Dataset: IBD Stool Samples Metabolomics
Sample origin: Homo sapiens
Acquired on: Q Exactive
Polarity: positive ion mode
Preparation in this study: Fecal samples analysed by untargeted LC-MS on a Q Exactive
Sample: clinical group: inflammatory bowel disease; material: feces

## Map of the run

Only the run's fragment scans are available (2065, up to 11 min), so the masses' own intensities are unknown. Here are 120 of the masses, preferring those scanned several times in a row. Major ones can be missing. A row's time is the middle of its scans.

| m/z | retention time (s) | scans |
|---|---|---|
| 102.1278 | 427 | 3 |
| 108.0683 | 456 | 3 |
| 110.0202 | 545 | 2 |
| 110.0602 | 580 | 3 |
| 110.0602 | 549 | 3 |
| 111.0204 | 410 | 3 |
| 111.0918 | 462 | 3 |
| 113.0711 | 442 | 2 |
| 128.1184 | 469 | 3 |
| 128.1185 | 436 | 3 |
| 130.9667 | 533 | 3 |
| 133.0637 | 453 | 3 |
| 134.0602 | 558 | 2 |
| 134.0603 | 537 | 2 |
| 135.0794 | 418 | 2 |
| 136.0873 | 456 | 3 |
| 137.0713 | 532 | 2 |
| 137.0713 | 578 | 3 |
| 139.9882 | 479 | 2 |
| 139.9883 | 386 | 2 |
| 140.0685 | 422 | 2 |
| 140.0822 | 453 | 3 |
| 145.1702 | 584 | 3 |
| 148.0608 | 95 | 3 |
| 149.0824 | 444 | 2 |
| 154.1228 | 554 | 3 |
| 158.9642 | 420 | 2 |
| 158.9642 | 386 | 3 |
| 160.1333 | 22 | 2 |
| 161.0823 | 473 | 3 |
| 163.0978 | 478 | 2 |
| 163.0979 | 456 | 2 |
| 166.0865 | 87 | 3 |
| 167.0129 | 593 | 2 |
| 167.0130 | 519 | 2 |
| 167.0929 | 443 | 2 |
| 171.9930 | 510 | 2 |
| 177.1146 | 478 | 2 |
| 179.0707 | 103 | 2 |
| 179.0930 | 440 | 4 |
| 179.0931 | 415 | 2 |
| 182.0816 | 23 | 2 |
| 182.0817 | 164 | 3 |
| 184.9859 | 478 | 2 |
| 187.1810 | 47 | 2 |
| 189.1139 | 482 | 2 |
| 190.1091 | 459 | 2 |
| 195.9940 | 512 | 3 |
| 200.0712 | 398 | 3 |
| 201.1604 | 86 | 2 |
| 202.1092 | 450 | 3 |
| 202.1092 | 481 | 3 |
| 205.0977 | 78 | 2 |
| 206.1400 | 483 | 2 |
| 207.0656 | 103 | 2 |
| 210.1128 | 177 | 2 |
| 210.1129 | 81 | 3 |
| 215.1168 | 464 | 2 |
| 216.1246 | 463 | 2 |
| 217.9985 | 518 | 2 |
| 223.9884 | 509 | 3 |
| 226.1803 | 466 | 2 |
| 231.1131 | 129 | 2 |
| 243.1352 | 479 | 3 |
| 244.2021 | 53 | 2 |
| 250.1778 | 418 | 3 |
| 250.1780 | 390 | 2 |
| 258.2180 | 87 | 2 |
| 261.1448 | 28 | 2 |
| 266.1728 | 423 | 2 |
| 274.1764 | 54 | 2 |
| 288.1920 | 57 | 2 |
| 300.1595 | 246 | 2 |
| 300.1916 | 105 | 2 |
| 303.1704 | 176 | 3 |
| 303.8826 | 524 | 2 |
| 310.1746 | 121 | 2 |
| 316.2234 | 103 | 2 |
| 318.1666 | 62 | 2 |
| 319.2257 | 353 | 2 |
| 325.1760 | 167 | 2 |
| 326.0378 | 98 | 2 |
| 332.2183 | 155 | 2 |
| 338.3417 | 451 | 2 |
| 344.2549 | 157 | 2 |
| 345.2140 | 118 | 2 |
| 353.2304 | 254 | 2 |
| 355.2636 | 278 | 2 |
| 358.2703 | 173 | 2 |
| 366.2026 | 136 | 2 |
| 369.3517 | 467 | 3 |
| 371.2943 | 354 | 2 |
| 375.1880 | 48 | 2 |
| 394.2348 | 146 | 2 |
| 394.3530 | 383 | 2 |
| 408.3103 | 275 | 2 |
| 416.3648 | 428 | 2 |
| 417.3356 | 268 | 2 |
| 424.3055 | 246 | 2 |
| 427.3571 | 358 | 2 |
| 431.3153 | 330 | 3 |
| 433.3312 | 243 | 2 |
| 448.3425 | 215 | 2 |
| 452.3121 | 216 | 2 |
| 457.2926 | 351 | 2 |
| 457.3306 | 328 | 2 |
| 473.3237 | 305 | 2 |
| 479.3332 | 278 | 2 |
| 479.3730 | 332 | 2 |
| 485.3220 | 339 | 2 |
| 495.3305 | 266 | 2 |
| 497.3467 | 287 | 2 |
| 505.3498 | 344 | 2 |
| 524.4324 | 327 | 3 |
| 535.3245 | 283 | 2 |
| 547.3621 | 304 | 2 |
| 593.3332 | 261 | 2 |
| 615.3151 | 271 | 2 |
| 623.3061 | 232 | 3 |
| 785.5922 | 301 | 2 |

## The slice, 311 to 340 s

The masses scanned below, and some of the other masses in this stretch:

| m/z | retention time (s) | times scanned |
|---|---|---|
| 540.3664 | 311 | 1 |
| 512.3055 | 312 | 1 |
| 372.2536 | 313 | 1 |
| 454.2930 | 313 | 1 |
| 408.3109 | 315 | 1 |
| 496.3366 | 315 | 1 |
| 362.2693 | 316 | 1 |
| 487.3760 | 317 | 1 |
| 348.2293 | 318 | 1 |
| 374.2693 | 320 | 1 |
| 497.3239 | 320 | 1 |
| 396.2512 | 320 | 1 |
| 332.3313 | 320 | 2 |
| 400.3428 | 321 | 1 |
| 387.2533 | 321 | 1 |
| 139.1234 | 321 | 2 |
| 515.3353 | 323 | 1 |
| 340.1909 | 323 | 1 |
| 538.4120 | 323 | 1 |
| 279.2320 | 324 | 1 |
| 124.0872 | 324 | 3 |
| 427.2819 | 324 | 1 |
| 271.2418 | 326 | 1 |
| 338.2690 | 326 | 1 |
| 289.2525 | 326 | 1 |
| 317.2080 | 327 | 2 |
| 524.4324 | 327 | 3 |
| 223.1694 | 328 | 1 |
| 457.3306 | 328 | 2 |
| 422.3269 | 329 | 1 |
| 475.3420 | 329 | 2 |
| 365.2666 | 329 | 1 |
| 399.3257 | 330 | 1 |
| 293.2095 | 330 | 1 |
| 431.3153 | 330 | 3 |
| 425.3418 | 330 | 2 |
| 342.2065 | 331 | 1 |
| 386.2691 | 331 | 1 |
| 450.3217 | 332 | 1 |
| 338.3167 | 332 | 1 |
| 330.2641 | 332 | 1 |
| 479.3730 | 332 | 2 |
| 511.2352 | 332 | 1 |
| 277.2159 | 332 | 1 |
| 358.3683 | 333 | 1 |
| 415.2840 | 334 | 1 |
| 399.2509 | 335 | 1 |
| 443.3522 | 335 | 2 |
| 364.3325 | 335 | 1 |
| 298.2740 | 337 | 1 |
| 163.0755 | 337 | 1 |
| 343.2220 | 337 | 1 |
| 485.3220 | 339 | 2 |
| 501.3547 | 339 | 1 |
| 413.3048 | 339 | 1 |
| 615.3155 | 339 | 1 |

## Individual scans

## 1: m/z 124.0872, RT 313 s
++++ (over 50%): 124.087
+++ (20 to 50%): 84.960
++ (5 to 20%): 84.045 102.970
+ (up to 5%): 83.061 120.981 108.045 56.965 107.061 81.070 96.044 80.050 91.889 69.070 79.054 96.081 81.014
Ion formula probably C6H10N3+. The call may need more than this one scan.

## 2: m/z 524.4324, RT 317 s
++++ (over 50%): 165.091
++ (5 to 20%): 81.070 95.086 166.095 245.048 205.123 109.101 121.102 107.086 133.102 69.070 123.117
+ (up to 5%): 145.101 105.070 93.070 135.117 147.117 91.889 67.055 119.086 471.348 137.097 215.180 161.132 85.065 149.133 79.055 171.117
Ion C31H58NO5+, likely [M+NH4]+ of C31H54O5; structure open. Estimated probability 0.75.
Annotated peaks:
  m/z 67.055 C5H7+
  m/z 69.070 C5H9+
  m/z 81.070 C6H9+
  m/z 93.070 C7H9+
  m/z 95.086 C7H11+
  m/z 105.070 C8H9+
  m/z 107.086 C8H11+
  m/z 109.101 C8H13+
  m/z 119.086 C9H11+
  m/z 121.102 C9H13+
  m/z 123.117 C9H15+
  m/z 133.102 C10H13+
  m/z 135.117 C10H15+
  m/z 137.097 C9H13O+
  m/z 145.101 C11H13+
  m/z 147.117 C11H15+
  m/z 165.091 C10H13O2+
  m/z 205.123 C13H17O2+

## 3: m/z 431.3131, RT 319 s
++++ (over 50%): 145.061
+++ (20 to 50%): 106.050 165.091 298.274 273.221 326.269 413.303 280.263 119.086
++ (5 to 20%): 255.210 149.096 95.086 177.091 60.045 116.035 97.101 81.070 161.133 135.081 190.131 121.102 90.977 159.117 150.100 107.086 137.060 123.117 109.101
Ion C22H43N2O6+, likely [M+H]+ of C22H42N2O6; structure open. Estimated probability 0.88. Class: Carboxylic acids and derivatives.
Annotated peaks:
  m/z 60.045 C2H6NO+
  m/z 81.070 C6H9+
  m/z 95.086 C7H11+
  m/z 97.101 C7H13+
  m/z 106.050 C3H8NO3+
  m/z 107.086 C8H11+
  m/z 109.101 C8H13+
  m/z 116.035 C4H6NO3+
  m/z 119.086 C9H11+
  m/z 121.102 C9H13+
  m/z 123.117 C9H15+
  m/z 135.081 C9H11O+
  m/z 137.060 C8H9O2+
  m/z 145.061 C5H9N2O3+
  m/z 149.096 C10H13O+
  m/z 159.117 C12H15+
  m/z 161.133 C12H17+
  m/z 165.091 C10H13O2+
  m/z 177.091 C11H13O2+
  m/z 255.210 C19H27+
  m/z 273.221 C19H29O+
  m/z 280.263 C18H34NO+
  m/z 298.274 C18H36NO2+
  m/z 326.269 C19H36NO3+
  m/z 413.303 C22H41N2O5+ loss of H2O
Possible structures for C22H42N2O6 [M+H]+ (probability):
  N-3-hydroxy-13-methyl-hexadecanoyl glycyl-serine, CC(C)CCCCCCCCCCCC(O)CC(=O)NCC(=O)NC(CO)C(=O)O: 15%
  CCCCCCCCCCCCCCC(O)CC(=O)NCC(=O)NC(CO)C(=O)O (in silico): 5%
  CCCC(C)CCCCCCCCCC(O)CC(=O)NCC(=O)NC(CO)C(=O)O: 3%
  none of these: 77%

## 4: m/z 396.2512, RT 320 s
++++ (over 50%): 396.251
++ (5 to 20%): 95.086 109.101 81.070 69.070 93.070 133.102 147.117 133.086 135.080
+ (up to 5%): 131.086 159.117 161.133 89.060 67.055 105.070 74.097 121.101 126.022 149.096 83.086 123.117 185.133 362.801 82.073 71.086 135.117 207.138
Ion C23H35NNaO3+, likely [M+Na]+ of C23H35NO3; structure open. Estimated probability 0.91. Class: Phenols. This ion alone may not settle the call.
Annotated peaks:
  m/z 67.055 C5H7+
  m/z 69.070 C5H9+
  m/z 71.086 C5H11+
  m/z 74.097 C4H12N+
  m/z 81.070 C6H9+
  m/z 83.086 C6H11+
  m/z 93.070 C7H9+
  m/z 95.086 C7H11+
  m/z 105.070 C8H9+
  m/z 109.101 C8H13+
  m/z 121.101 C9H13+
  m/z 123.117 C9H15+
  m/z 131.086 C10H11+
  m/z 133.102 C10H13+
  m/z 135.080 C9H11O+
  m/z 135.117 C10H15+
  m/z 147.117 C11H15+
  m/z 149.096 C10H13O+
  m/z 159.117 C12H15+
  m/z 161.133 C12H17+
  m/z 185.133 C14H17+
  m/z 207.138 C13H19O2+
  m/z 396.251 C23H35NNaO3+ (precursor)

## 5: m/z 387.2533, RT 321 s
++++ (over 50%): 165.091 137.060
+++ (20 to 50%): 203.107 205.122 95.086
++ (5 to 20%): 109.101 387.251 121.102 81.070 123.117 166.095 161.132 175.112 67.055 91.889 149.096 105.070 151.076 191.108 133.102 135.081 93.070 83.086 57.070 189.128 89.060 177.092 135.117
Ion formula C24H35O4+; adduct and structure open. Estimated probability 1.00. Class: Prenol lipids.
Annotated peaks:
  m/z 57.070 C4H9+
  m/z 67.055 C5H7+
  m/z 81.070 C6H9+
  m/z 83.086 C6H11+
  m/z 93.070 C7H9+
  m/z 95.086 C7H11+
  m/z 105.070 C8H9+
  m/z 109.101 C8H13+
  m/z 121.102 C9H13+
  m/z 123.117 C9H15+
  m/z 133.102 C10H13+
  m/z 135.081 C9H11O+
  m/z 135.117 C10H15+
  m/z 137.060 C8H9O2+
  m/z 149.096 C10H13O+
  m/z 151.076 C9H11O2+
  m/z 161.132 C12H17+
  m/z 165.091 C10H13O2+
  m/z 175.112 C12H15O+
  m/z 177.092 C11H13O2+
  m/z 189.128 C13H17O+
  m/z 191.108 C12H15O2+
  m/z 203.107 C13H15O2+
  m/z 205.122 C13H17O2+
  m/z 387.251 C24H35O4+ (precursor)

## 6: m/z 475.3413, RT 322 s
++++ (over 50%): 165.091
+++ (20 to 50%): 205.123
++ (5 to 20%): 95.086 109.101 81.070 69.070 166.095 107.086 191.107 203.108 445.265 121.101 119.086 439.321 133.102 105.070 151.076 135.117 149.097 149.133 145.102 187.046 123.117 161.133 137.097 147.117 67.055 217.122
Ion formula C29H47O5+; adduct and structure open. Estimated probability 0.99. Class: Prenol lipids.
Annotated peaks:
  m/z 67.055 C5H7+
  m/z 69.070 C5H9+
  m/z 81.070 C6H9+
  m/z 95.086 C7H11+
  m/z 105.070 C8H9+
  m/z 107.086 C8H11+
  m/z 109.101 C8H13+
  m/z 119.086 C9H11+
  m/z 121.101 C9H13+
  m/z 123.117 C9H15+
  m/z 133.102 C10H13+
  m/z 135.117 C10H15+
  m/z 137.097 C9H13O+
  m/z 145.102 C11H13+
  m/z 147.117 C11H15+
  m/z 149.097 C10H13O+
  m/z 149.133 C11H17+
  m/z 151.076 C9H11O2+
  m/z 161.133 C12H17+
  m/z 165.091 C10H13O2+
  m/z 191.107 C12H15O2+
  m/z 203.108 C13H15O2+
  m/z 205.123 C13H17O2+
  m/z 217.122 C14H17O2+
  m/z 439.321 C29H43O3+ loss of 2 H2O

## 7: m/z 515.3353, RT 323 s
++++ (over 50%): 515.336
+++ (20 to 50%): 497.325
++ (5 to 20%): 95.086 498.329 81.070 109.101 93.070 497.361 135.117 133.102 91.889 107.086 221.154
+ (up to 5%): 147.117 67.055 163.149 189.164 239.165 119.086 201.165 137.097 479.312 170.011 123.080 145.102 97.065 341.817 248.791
Ion C29H48NaO6+, likely [M+Na]+ of C29H48O6; structure open. Estimated probability 0.83. Class: Prenol lipids. This ion alone may not settle the call.
Annotated peaks:
  m/z 67.055 C5H7+
  m/z 81.070 C6H9+
  m/z 93.070 C7H9+
  m/z 95.086 C7H11+
  m/z 97.065 C6H9O+
  m/z 107.086 C8H11+
  m/z 109.101 C8H13+
  m/z 119.086 C9H11+
  m/z 123.080 C8H11O+
  m/z 133.102 C10H13+
  m/z 135.117 C10H15+
  m/z 137.097 C9H13O+
  m/z 145.102 C11H13+
  m/z 147.117 C11H15+
  m/z 163.149 C12H19+
  m/z 189.164 C14H21+
  m/z 201.165 C15H21+
  m/z 221.154 C14H21O2+
  m/z 239.165 C14H23O3+
  m/z 497.325 C29H46NaO5+ loss of H2O
  m/z 515.336 C29H48NaO6+ (precursor)

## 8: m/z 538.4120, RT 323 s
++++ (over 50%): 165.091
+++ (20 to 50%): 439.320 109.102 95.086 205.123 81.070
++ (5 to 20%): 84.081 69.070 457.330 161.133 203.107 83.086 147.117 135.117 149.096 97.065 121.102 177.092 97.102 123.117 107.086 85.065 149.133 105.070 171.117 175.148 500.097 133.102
Ion formula probably C31H56NO6+. Estimated probability 0.54.
Annotated peaks:
  m/z 69.070 C5H9+
  m/z 81.070 C6H9+
  m/z 83.086 C6H11+
  m/z 85.065 C5H9O+
  m/z 95.086 C7H11+
  m/z 97.065 C6H9O+
  m/z 97.102 C7H13+
  m/z 105.070 C8H9+
  m/z 107.086 C8H11+
  m/z 109.102 C8H13+
  m/z 121.102 C9H13+
  m/z 123.117 C9H15+
  m/z 133.102 C10H13+
  m/z 135.117 C10H15+
  m/z 147.117 C11H15+
  m/z 149.096 C10H13O+
  m/z 149.133 C11H17+
  m/z 161.133 C12H17+
  m/z 165.091 C10H13O2+
  m/z 171.117 C13H15+
  m/z 175.148 C13H19+
  m/z 177.092 C11H13O2+
  m/z 203.107 C13H15O2+
  m/z 205.123 C13H17O2+
  m/z 439.320 C29H43O3+

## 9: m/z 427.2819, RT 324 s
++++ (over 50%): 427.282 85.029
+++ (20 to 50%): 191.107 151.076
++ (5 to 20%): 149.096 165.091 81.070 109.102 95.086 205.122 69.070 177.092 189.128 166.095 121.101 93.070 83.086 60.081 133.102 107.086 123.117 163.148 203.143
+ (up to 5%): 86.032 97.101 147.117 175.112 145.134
[M+Na]+ of C25H40O4; probably methyl (3alpha)-3-hydroxy-12-oxocholan-24-oate, COC(=O)CCC(C)C1CCC2C3CCC4CC(O)CCC4(C)C3CC(=O)C12C or a near isomer. Estimated probability 0.82. Class: Steroids and steroid derivatives. This ion alone may not settle the call.
Annotated peaks:
  m/z 69.070 C5H9+
  m/z 81.070 C6H9+
  m/z 83.086 C6H11+
  m/z 85.029 C4H5O2+
  m/z 93.070 C7H9+
  m/z 95.086 C7H11+
  m/z 97.101 C7H13+
  m/z 107.086 C8H11+
  m/z 109.102 C8H13+
  m/z 121.101 C9H13+
  m/z 123.117 C9H15+
  m/z 133.102 C10H13+
  m/z 147.117 C11H15+
  m/z 149.096 C10H13O+
  m/z 151.076 C9H11O2+
  m/z 163.148 C12H19+
  m/z 165.091 C10H13O2+
  m/z 175.112 C12H15O+
  m/z 177.092 C11H13O2+
  m/z 189.128 C13H17O+
  m/z 191.107 C12H15O2+
  m/z 203.143 C14H19O+
  m/z 205.122 C13H17O2+
  m/z 427.282 C25H40NaO4+ (precursor)

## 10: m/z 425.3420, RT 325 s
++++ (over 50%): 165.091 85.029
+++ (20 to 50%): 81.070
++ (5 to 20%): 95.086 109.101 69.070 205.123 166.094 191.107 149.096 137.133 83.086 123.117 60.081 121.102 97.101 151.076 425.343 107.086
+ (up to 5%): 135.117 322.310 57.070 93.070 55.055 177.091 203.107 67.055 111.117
Ion formula C29H45O2+; adduct and structure open. Estimated probability 0.98. Class: Prenol lipids.
Annotated peaks:
  m/z 55.055 C4H7+
  m/z 57.070 C4H9+
  m/z 67.055 C5H7+
  m/z 69.070 C5H9+
  m/z 81.070 C6H9+
  m/z 83.086 C6H11+
  m/z 85.029 C4H5O2+
  m/z 93.070 C7H9+
  m/z 95.086 C7H11+
  m/z 97.101 C7H13+
  m/z 107.086 C8H11+
  m/z 109.101 C8H13+
  m/z 121.102 C9H13+
  m/z 123.117 C9H15+
  m/z 135.117 C10H15+
  m/z 137.133 C10H17+
  m/z 149.096 C10H13O+
  m/z 151.076 C9H11O2+
  m/z 165.091 C10H13O2+
  m/z 177.091 C11H13O2+
  m/z 191.107 C12H15O2+
  m/z 203.107 C13H15O2+
  m/z 205.123 C13H17O2+
  m/z 425.343 C29H45O2+ (precursor)

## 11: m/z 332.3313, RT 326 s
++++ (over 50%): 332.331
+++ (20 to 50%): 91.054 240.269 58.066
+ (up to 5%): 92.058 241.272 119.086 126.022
Ion formula C23H42N+; adduct and structure open. Estimated probability 1.00. Class: Benzene and substituted derivatives.
Annotated peaks:
  m/z 58.066 C3H8N+
  m/z 91.054 C7H7+
  m/z 240.269 C16H34N+ loss of C7H8
  m/z 332.331 C23H42N+ (precursor)

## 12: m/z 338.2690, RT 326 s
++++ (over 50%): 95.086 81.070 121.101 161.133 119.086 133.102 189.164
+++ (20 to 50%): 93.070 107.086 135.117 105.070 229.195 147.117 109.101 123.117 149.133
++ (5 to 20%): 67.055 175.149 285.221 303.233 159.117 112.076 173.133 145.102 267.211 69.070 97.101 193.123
Ion formula C20H36NO3+; adduct and structure open. Estimated probability 1.00.
Annotated peaks:
  m/z 67.055 C5H7+
  m/z 69.070 C5H9+
  m/z 81.070 C6H9+
  m/z 93.070 C7H9+
  m/z 95.086 C7H11+
  m/z 97.101 C7H13+
  m/z 105.070 C8H9+
  m/z 107.086 C8H11+
  m/z 109.101 C8H13+
  m/z 119.086 C9H11+
  m/z 121.101 C9H13+
  m/z 123.117 C9H15+
  m/z 133.102 C10H13+
  m/z 135.117 C10H15+
  m/z 145.102 C11H13+
  m/z 147.117 C11H15+
  m/z 149.133 C11H17+
  m/z 159.117 C12H15+
  m/z 161.133 C12H17+
  m/z 173.133 C13H17+
  m/z 175.149 C13H19+
  m/z 189.164 C14H21+
  m/z 193.123 C12H17O2+
  m/z 229.195 C17H25+
  m/z 267.211 C20H27+
  m/z 285.221 C20H29O+ loss of 2 H2O + NH3
  m/z 303.233 C20H31O2+ loss of H2O + NH3

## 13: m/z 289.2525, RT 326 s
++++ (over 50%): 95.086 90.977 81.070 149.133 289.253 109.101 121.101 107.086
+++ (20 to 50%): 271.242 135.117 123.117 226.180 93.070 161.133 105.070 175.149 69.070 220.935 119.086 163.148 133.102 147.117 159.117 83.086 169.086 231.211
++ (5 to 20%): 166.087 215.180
Ion formula C20H33O+; adduct and structure open. Estimated probability 1.00.
Annotated peaks:
  m/z 69.070 C5H9+
  m/z 81.070 C6H9+
  m/z 83.086 C6H11+
  m/z 93.070 C7H9+
  m/z 95.086 C7H11+
  m/z 105.070 C8H9+
  m/z 107.086 C8H11+
  m/z 109.101 C8H13+
  m/z 119.086 C9H11+
  m/z 121.101 C9H13+
  m/z 123.117 C9H15+
  m/z 133.102 C10H13+
  m/z 135.117 C10H15+
  m/z 147.117 C11H15+
  m/z 149.133 C11H17+
  m/z 159.117 C12H15+
  m/z 161.133 C12H17+
  m/z 163.148 C12H19+
  m/z 175.149 C13H19+
  m/z 215.180 C16H23+ loss of C4H10O
  m/z 231.211 C17H27+ loss of C3H6O
  m/z 271.242 C20H31+ loss of H2O
  m/z 289.253 C20H33O+ (precursor)

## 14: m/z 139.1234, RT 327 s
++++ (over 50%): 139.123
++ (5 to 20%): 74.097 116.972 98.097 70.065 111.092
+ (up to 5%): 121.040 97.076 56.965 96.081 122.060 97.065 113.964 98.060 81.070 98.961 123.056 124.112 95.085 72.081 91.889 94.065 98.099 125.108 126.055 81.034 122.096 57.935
Ion formula probably C8H15N2+. The call may need more than this one scan. Estimated probability 0.73.
Annotated peaks:
  m/z 70.065 C4H8N+ loss of C4H7N
  m/z 72.081 C4H10N+ loss of C4H5N
  m/z 74.097 C4H12N+ loss of C4H3N
  m/z 81.070 C6H9+ loss of C2H6N2
  m/z 94.065 C6H8N+ loss of C2H7N
  m/z 95.085 C7H11+ loss of CH4N2
  m/z 96.081 C6H10N+ loss of C2H5N
  m/z 97.076 C5H9N2+ loss of C3H6
  m/z 98.097 C6H12N+ loss of C2H3N
  m/z 111.092 C6H11N2+ loss of C2H4
  m/z 122.096 C8H12N+ loss of NH3
  m/z 125.108 C7H13N2+ loss of CH2
  m/z 139.123 C8H15N2+ (precursor)

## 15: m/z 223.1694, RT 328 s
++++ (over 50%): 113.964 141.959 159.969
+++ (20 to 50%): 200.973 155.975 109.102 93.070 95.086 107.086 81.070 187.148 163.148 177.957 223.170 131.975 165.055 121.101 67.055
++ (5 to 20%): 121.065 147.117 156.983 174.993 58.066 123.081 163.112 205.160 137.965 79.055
Ion formula probably C14H23O2+.

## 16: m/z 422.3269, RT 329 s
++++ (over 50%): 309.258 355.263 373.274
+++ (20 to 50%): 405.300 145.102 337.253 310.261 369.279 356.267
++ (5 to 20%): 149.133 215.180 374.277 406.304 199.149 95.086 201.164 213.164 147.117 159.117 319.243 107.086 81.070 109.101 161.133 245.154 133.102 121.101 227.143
Comes out with scan 9, and the two masses fit one molecule, C25H40O4, as [M+Na]+ there and [M+NH4]+ here. The ion is then C25H44NO4+.
Annotated peaks:
  m/z 81.070 C6H9+
  m/z 95.086 C7H11+
  m/z 107.086 C8H11+
  m/z 109.101 C8H13+
  m/z 121.101 C9H13+
  m/z 133.102 C10H13+
  m/z 145.102 C11H13+
  m/z 147.117 C11H15+
  m/z 149.133 C11H17+
  m/z 159.117 C12H15+
  m/z 161.133 C12H17+
  m/z 199.149 C15H19+
  m/z 201.164 C15H21+
  m/z 213.164 C16H21+
  m/z 215.180 C16H23+
  m/z 227.143 C16H19O+
  m/z 309.258 C23H33+
  m/z 319.243 C24H31+
  m/z 337.253 C24H33O+
  m/z 355.263 C24H35O2+
  m/z 369.279 C25H37O2+ loss of 2 H2O + NH3
  m/z 373.274 C24H37O3+
  m/z 405.300 C25H41O4+ loss of NH3

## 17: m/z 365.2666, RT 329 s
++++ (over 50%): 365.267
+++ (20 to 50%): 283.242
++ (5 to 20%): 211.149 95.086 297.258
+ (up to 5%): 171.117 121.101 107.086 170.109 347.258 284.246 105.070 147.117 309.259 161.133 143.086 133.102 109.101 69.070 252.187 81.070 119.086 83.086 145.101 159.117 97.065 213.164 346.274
Fragments with one fitting formula: 161.133 C12H17+, 159.117 C12H15+, 147.117 C11H15+, 145.101 C11H13+, 143.086 C11H11+, 133.102 C10H13+, 121.101 C9H13+, 119.086 C9H11+, 109.101 C8H13+, 107.086 C8H11+, 105.070 C8H9+, 97.065 C6H9O+, 95.086 C7H11+, 83.086 C6H11+, 81.070 C6H9+, 69.070 C5H9+.

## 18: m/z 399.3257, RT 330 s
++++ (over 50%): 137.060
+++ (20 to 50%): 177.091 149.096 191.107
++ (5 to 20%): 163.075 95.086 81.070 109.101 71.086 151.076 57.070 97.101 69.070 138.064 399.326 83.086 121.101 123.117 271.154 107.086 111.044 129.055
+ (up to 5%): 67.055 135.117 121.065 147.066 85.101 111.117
Ion C27H43O2+, likely [M+H]+ of C27H42O2; structure open. Estimated probability 0.72. Class: Prenol lipids.
Annotated peaks:
  m/z 57.070 C4H9+
  m/z 67.055 C5H7+
  m/z 69.070 C5H9+
  m/z 71.086 C5H11+
  m/z 81.070 C6H9+
  m/z 83.086 C6H11+
  m/z 85.101 C6H13+
  m/z 95.086 C7H11+
  m/z 97.101 C7H13+
  m/z 107.086 C8H11+
  m/z 109.101 C8H13+
  m/z 111.044 C6H7O2+
  m/z 111.117 C8H15+
  m/z 121.065 C8H9O+
  m/z 121.101 C9H13+
  m/z 123.117 C9H15+
  m/z 135.117 C10H15+
  m/z 137.060 C8H9O2+
  m/z 149.096 C10H13O+
  m/z 151.076 C9H11O2+
  m/z 163.075 C10H11O2+
  m/z 177.091 C11H13O2+
  m/z 191.107 C12H15O2+
  m/z 399.326 C27H43O2+ (precursor)

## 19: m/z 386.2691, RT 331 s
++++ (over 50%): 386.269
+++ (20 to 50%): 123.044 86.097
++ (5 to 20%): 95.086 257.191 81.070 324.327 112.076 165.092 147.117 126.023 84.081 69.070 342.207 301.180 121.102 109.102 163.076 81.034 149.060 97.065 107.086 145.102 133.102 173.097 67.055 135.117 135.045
Ion C24H36NO3+, likely [M+H]+ of C24H35NO3; structure open. Estimated probability 0.80.
Annotated peaks:
  m/z 67.055 C5H7+
  m/z 69.070 C5H9+
  m/z 81.034 C5H5O+
  m/z 81.070 C6H9+
  m/z 84.081 C5H10N+
  m/z 86.097 C5H12N+
  m/z 95.086 C7H11+
  m/z 97.065 C6H9O+
  m/z 107.086 C8H11+
  m/z 109.102 C8H13+
  m/z 112.076 C6H10NO+
  m/z 121.102 C9H13+
  m/z 123.044 C7H7O2+
  m/z 133.102 C10H13+
  m/z 135.045 C8H7O2+
  m/z 135.117 C10H15+
  m/z 145.102 C11H13+
  m/z 147.117 C11H15+
  m/z 149.060 C9H9O2+
  m/z 163.076 C10H11O2+
  m/z 165.092 C10H13O2+
  m/z 173.097 C12H13O+
  m/z 257.191 C18H25O+
  m/z 301.180 C19H25O3+ loss of C5H11N
  m/z 342.207 C21H28NO3+ loss of C3H8
  m/z 386.269 C24H36NO3+ (precursor)
Possible structures for C24H35NO3 [M+H]+ (probability):
  O=C(C=CC=CCCCCCCCCc1ccc(O)c(O)c1)N1CCCCC1 (in silico): 16%
  none of these: 84%

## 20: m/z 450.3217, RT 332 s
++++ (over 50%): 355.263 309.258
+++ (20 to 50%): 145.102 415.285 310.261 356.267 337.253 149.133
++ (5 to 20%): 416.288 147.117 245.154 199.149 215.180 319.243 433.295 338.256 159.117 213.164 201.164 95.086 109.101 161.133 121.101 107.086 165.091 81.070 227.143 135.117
Ion C26H44NO5+, likely [M+NH4]+ of C26H40O5; structure open. Estimated probability 0.98. Class: Steroids and steroid derivatives.
Annotated peaks:
  m/z 81.070 C6H9+
  m/z 95.086 C7H11+
  m/z 107.086 C8H11+
  m/z 109.101 C8H13+
  m/z 121.101 C9H13+
  m/z 135.117 C10H15+
  m/z 145.102 C11H13+
  m/z 147.117 C11H15+
  m/z 149.133 C11H17+
  m/z 159.117 C12H15+
  m/z 161.133 C12H17+
  m/z 165.091 C10H13O2+
  m/z 199.149 C15H19+
  m/z 201.164 C15H21+
  m/z 213.164 C16H21+
  m/z 215.180 C16H23+
  m/z 227.143 C16H19O+
  m/z 245.154 C16H21O2+
  m/z 309.258 C23H33+
  m/z 319.243 C24H31+
  m/z 337.253 C24H33O+
  m/z 355.263 C24H35O2+
  m/z 415.285 C26H39O4+ loss of H2O + NH3
  m/z 433.295 C26H41O5+ loss of NH3
Possible structures for C26H40O5 [M+NH4]+ (probability):
  CC(=O)OC1CCC2(C)C(CCC3C2CC(=O)C2(C)C(C(C)CCC(=O)O)CCC32)C1: 48%
  none of these: 52%

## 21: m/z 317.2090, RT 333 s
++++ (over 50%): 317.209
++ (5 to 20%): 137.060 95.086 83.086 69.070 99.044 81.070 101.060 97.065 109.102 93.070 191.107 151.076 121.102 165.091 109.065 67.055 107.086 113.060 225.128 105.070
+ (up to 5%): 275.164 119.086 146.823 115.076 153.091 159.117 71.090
Ion C18H30NaO3+, likely [M+Na]+ of C18H30O3; structure open. This scan alone may not settle the call. Estimated probability 0.75.
Annotated peaks:
  m/z 67.055 C5H7+
  m/z 69.070 C5H9+
  m/z 81.070 C6H9+
  m/z 83.086 C6H11+
  m/z 93.070 C7H9+
  m/z 95.086 C7H11+
  m/z 97.065 C6H9O+
  m/z 99.044 C5H7O2+
  m/z 101.060 C5H9O2+
  m/z 105.070 C8H9+
  m/z 107.086 C8H11+
  m/z 109.065 C7H9O+
  m/z 109.102 C8H13+
  m/z 113.060 C6H9O2+
  m/z 115.076 C6H11O2+
  m/z 119.086 C9H11+
  m/z 121.102 C9H13+
  m/z 137.060 C8H9O2+
  m/z 151.076 C9H11O2+
  m/z 153.091 C9H13O2+
  m/z 159.117 C12H15+
  m/z 165.091 C10H13O2+
  m/z 191.107 C12H15O2+
  m/z 317.209 C18H30NaO3+ (precursor)

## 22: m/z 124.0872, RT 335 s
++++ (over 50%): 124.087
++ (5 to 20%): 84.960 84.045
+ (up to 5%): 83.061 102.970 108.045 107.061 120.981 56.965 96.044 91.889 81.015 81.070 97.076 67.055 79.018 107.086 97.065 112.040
Ion formula probably C6H10N3+. The call may need more than this one scan.

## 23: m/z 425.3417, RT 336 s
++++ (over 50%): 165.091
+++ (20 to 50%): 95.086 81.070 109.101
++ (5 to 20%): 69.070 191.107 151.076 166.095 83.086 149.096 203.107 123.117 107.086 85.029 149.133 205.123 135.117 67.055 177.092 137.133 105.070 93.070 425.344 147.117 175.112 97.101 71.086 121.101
[M+H]+ of C29H44O2; best candidate, uncertain: alpha-Tocotrienol, CC(C)=CCCC(C)=CCCC(C)=CCCC1(C)CCc2c(C)c(O)c(C)c(C)c2O1. Estimated probability 0.64. Class: Prenol lipids.
Annotated peaks:
  m/z 67.055 C5H7+
  m/z 69.070 C5H9+
  m/z 71.086 C5H11+
  m/z 81.070 C6H9+
  m/z 83.086 C6H11+
  m/z 85.029 C4H5O2+
  m/z 93.070 C7H9+
  m/z 95.086 C7H11+
  m/z 97.101 C7H13+
  m/z 105.070 C8H9+
  m/z 107.086 C8H11+
  m/z 109.101 C8H13+
  m/z 121.101 C9H13+
  m/z 123.117 C9H15+
  m/z 135.117 C10H15+
  m/z 137.133 C10H17+
  m/z 147.117 C11H15+
  m/z 149.096 C10H13O+
  m/z 149.133 C11H17+
  m/z 151.076 C9H11O2+
  m/z 165.091 C10H13O2+
  m/z 175.112 C12H15O+
  m/z 177.092 C11H13O2+
  m/z 191.107 C12H15O2+
  m/z 203.107 C13H15O2+
  m/z 205.123 C13H17O2+
  m/z 425.344 C29H45O2+ (precursor)
Possible structures for C29H44O2 [M+H]+ (probability):
  alpha-Tocotrienol, CC(C)=CCCC(C)=CCCC(C)=CCCC1(C)CCc2c(C)c(O)c(C)c(C)c2O1: 64%
  C=CC(=C(C)CCC=C(C)CCCC(C)C)C1(C)CCc2c(C)c(O)c(C)c(C)c2O1: 3%
  none of these: 33%

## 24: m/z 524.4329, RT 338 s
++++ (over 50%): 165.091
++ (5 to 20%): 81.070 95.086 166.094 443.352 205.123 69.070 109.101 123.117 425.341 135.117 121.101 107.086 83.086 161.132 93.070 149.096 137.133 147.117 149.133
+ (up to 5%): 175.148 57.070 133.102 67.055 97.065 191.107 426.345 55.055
Ion C31H58NO5+, likely [M+NH4]+ of C31H54O5; structure open. Estimated probability 0.78.
Annotated peaks:
  m/z 55.055 C4H7+
  m/z 57.070 C4H9+
  m/z 67.055 C5H7+
  m/z 69.070 C5H9+
  m/z 81.070 C6H9+
  m/z 83.086 C6H11+
  m/z 93.070 C7H9+
  m/z 95.086 C7H11+
  m/z 97.065 C6H9O+
  m/z 107.086 C8H11+
  m/z 109.101 C8H13+
  m/z 121.101 C9H13+
  m/z 123.117 C9H15+
  m/z 133.102 C10H13+
  m/z 135.117 C10H15+
  m/z 137.133 C10H17+
  m/z 147.117 C11H15+
  m/z 149.096 C10H13O+
  m/z 149.133 C11H17+
  m/z 161.132 C12H17+
  m/z 165.091 C10H13O2+
  m/z 175.148 C13H19+
  m/z 191.107 C12H15O2+
  m/z 205.123 C13H17O2+
  m/z 425.341 C29H45O2+
  m/z 443.352 C29H47O3+

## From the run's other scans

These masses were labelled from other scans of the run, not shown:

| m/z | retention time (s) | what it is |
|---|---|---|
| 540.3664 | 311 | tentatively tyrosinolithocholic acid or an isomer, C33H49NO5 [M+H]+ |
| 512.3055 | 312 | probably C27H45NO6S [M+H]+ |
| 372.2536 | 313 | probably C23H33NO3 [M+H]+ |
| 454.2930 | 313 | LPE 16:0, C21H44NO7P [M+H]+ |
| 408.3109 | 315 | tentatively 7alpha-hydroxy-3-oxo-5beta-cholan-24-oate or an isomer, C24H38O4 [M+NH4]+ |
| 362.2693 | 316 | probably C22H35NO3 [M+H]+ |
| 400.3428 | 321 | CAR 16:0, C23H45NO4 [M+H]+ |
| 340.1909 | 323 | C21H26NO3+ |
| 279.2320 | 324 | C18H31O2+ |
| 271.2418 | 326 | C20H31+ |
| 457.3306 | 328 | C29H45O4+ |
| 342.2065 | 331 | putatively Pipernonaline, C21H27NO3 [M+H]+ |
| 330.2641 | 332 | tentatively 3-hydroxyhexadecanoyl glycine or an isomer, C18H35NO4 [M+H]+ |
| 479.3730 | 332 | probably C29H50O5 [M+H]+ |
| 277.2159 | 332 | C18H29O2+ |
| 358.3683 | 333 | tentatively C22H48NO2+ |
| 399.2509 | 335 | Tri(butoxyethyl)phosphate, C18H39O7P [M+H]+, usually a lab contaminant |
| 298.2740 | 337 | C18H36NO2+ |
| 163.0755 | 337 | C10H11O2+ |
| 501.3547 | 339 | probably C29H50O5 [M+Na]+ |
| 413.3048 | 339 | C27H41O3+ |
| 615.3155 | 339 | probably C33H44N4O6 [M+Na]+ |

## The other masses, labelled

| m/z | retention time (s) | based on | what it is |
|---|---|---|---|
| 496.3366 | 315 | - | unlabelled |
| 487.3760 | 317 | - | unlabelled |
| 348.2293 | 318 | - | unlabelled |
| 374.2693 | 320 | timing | probably [M+H]+ of the molecule that gives 396.2512 (C23H35NO3) |
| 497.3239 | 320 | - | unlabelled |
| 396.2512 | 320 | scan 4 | probably C23H35NO3 [M+Na]+ |
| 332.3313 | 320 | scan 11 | C23H42N+ |
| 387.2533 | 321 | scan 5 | C24H35O4+ |
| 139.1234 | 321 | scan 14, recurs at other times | tentatively C8H15N2+ (perhaps background, or a peak's tail) |
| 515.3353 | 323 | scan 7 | probably C29H48O6 [M+Na]+ |
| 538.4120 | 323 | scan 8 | tentatively C31H56NO6+ |
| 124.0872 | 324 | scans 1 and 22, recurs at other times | tentatively C6H10N3+ (perhaps background, or a peak's tail) |
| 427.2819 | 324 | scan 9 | likely methyl (3alpha)-3-hydroxy-12-oxocholan-24-oate or an isomer, C25H40O4 [M+Na]+ |
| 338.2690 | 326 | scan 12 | C20H36NO3+ |
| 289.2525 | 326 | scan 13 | C20H33O+ |
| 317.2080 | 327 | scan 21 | probably C18H30O3 [M+Na]+ |
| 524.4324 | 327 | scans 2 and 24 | probably C31H54O5 [M+NH4]+ |
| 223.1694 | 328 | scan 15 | tentatively C14H23O2+ |
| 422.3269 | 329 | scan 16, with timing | probably [M+NH4]+ of the molecule that gives 427.2819 (C25H40O4) |
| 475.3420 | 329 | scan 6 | C29H47O5+ |
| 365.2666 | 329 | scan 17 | unlabelled |
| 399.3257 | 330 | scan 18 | probably C27H42O2 [M+H]+ |
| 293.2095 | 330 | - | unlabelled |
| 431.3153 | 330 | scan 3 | probably C22H42N2O6 [M+H]+ |
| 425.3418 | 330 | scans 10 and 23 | tentatively alpha-Tocotrienol, C29H44O2 [M+H]+ |
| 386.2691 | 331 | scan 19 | probably C24H35NO3 [M+H]+ |
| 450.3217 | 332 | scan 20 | probably C26H40O5 [M+NH4]+ |
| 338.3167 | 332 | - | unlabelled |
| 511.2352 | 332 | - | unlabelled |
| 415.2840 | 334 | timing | probably [M+H-H2O]+ of the molecule that gives 450.3217 (C26H40O5) |
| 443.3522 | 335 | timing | probably [M+H-2H2O]+ of the molecule that gives 479.3730 (C29H50O5) |
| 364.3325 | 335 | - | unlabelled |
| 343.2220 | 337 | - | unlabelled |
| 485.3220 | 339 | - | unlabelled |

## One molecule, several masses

- At 320 s, 2 masses probably come from one molecule, C23H35NO3: 396.2512 [M+Na]+ and 374.2693 [M+H]+.
- At 324 s, 2 masses probably come from one molecule, likely methyl (3alpha)-3-hydroxy-12-oxocholan-24-oate or an isomer (C25H40O4): 427.2819 [M+Na]+ and 422.3269 [M+NH4]+.
- At 332 s, 2 masses probably come from one molecule, C26H40O5: 450.3217 [M+NH4]+ and 415.2840 [M+H-H2O]+.
- At 332 s, 2 masses probably come from one molecule, C29H50O5: 479.3730 [M+H]+ and 443.3522 [M+H-2H2O]+.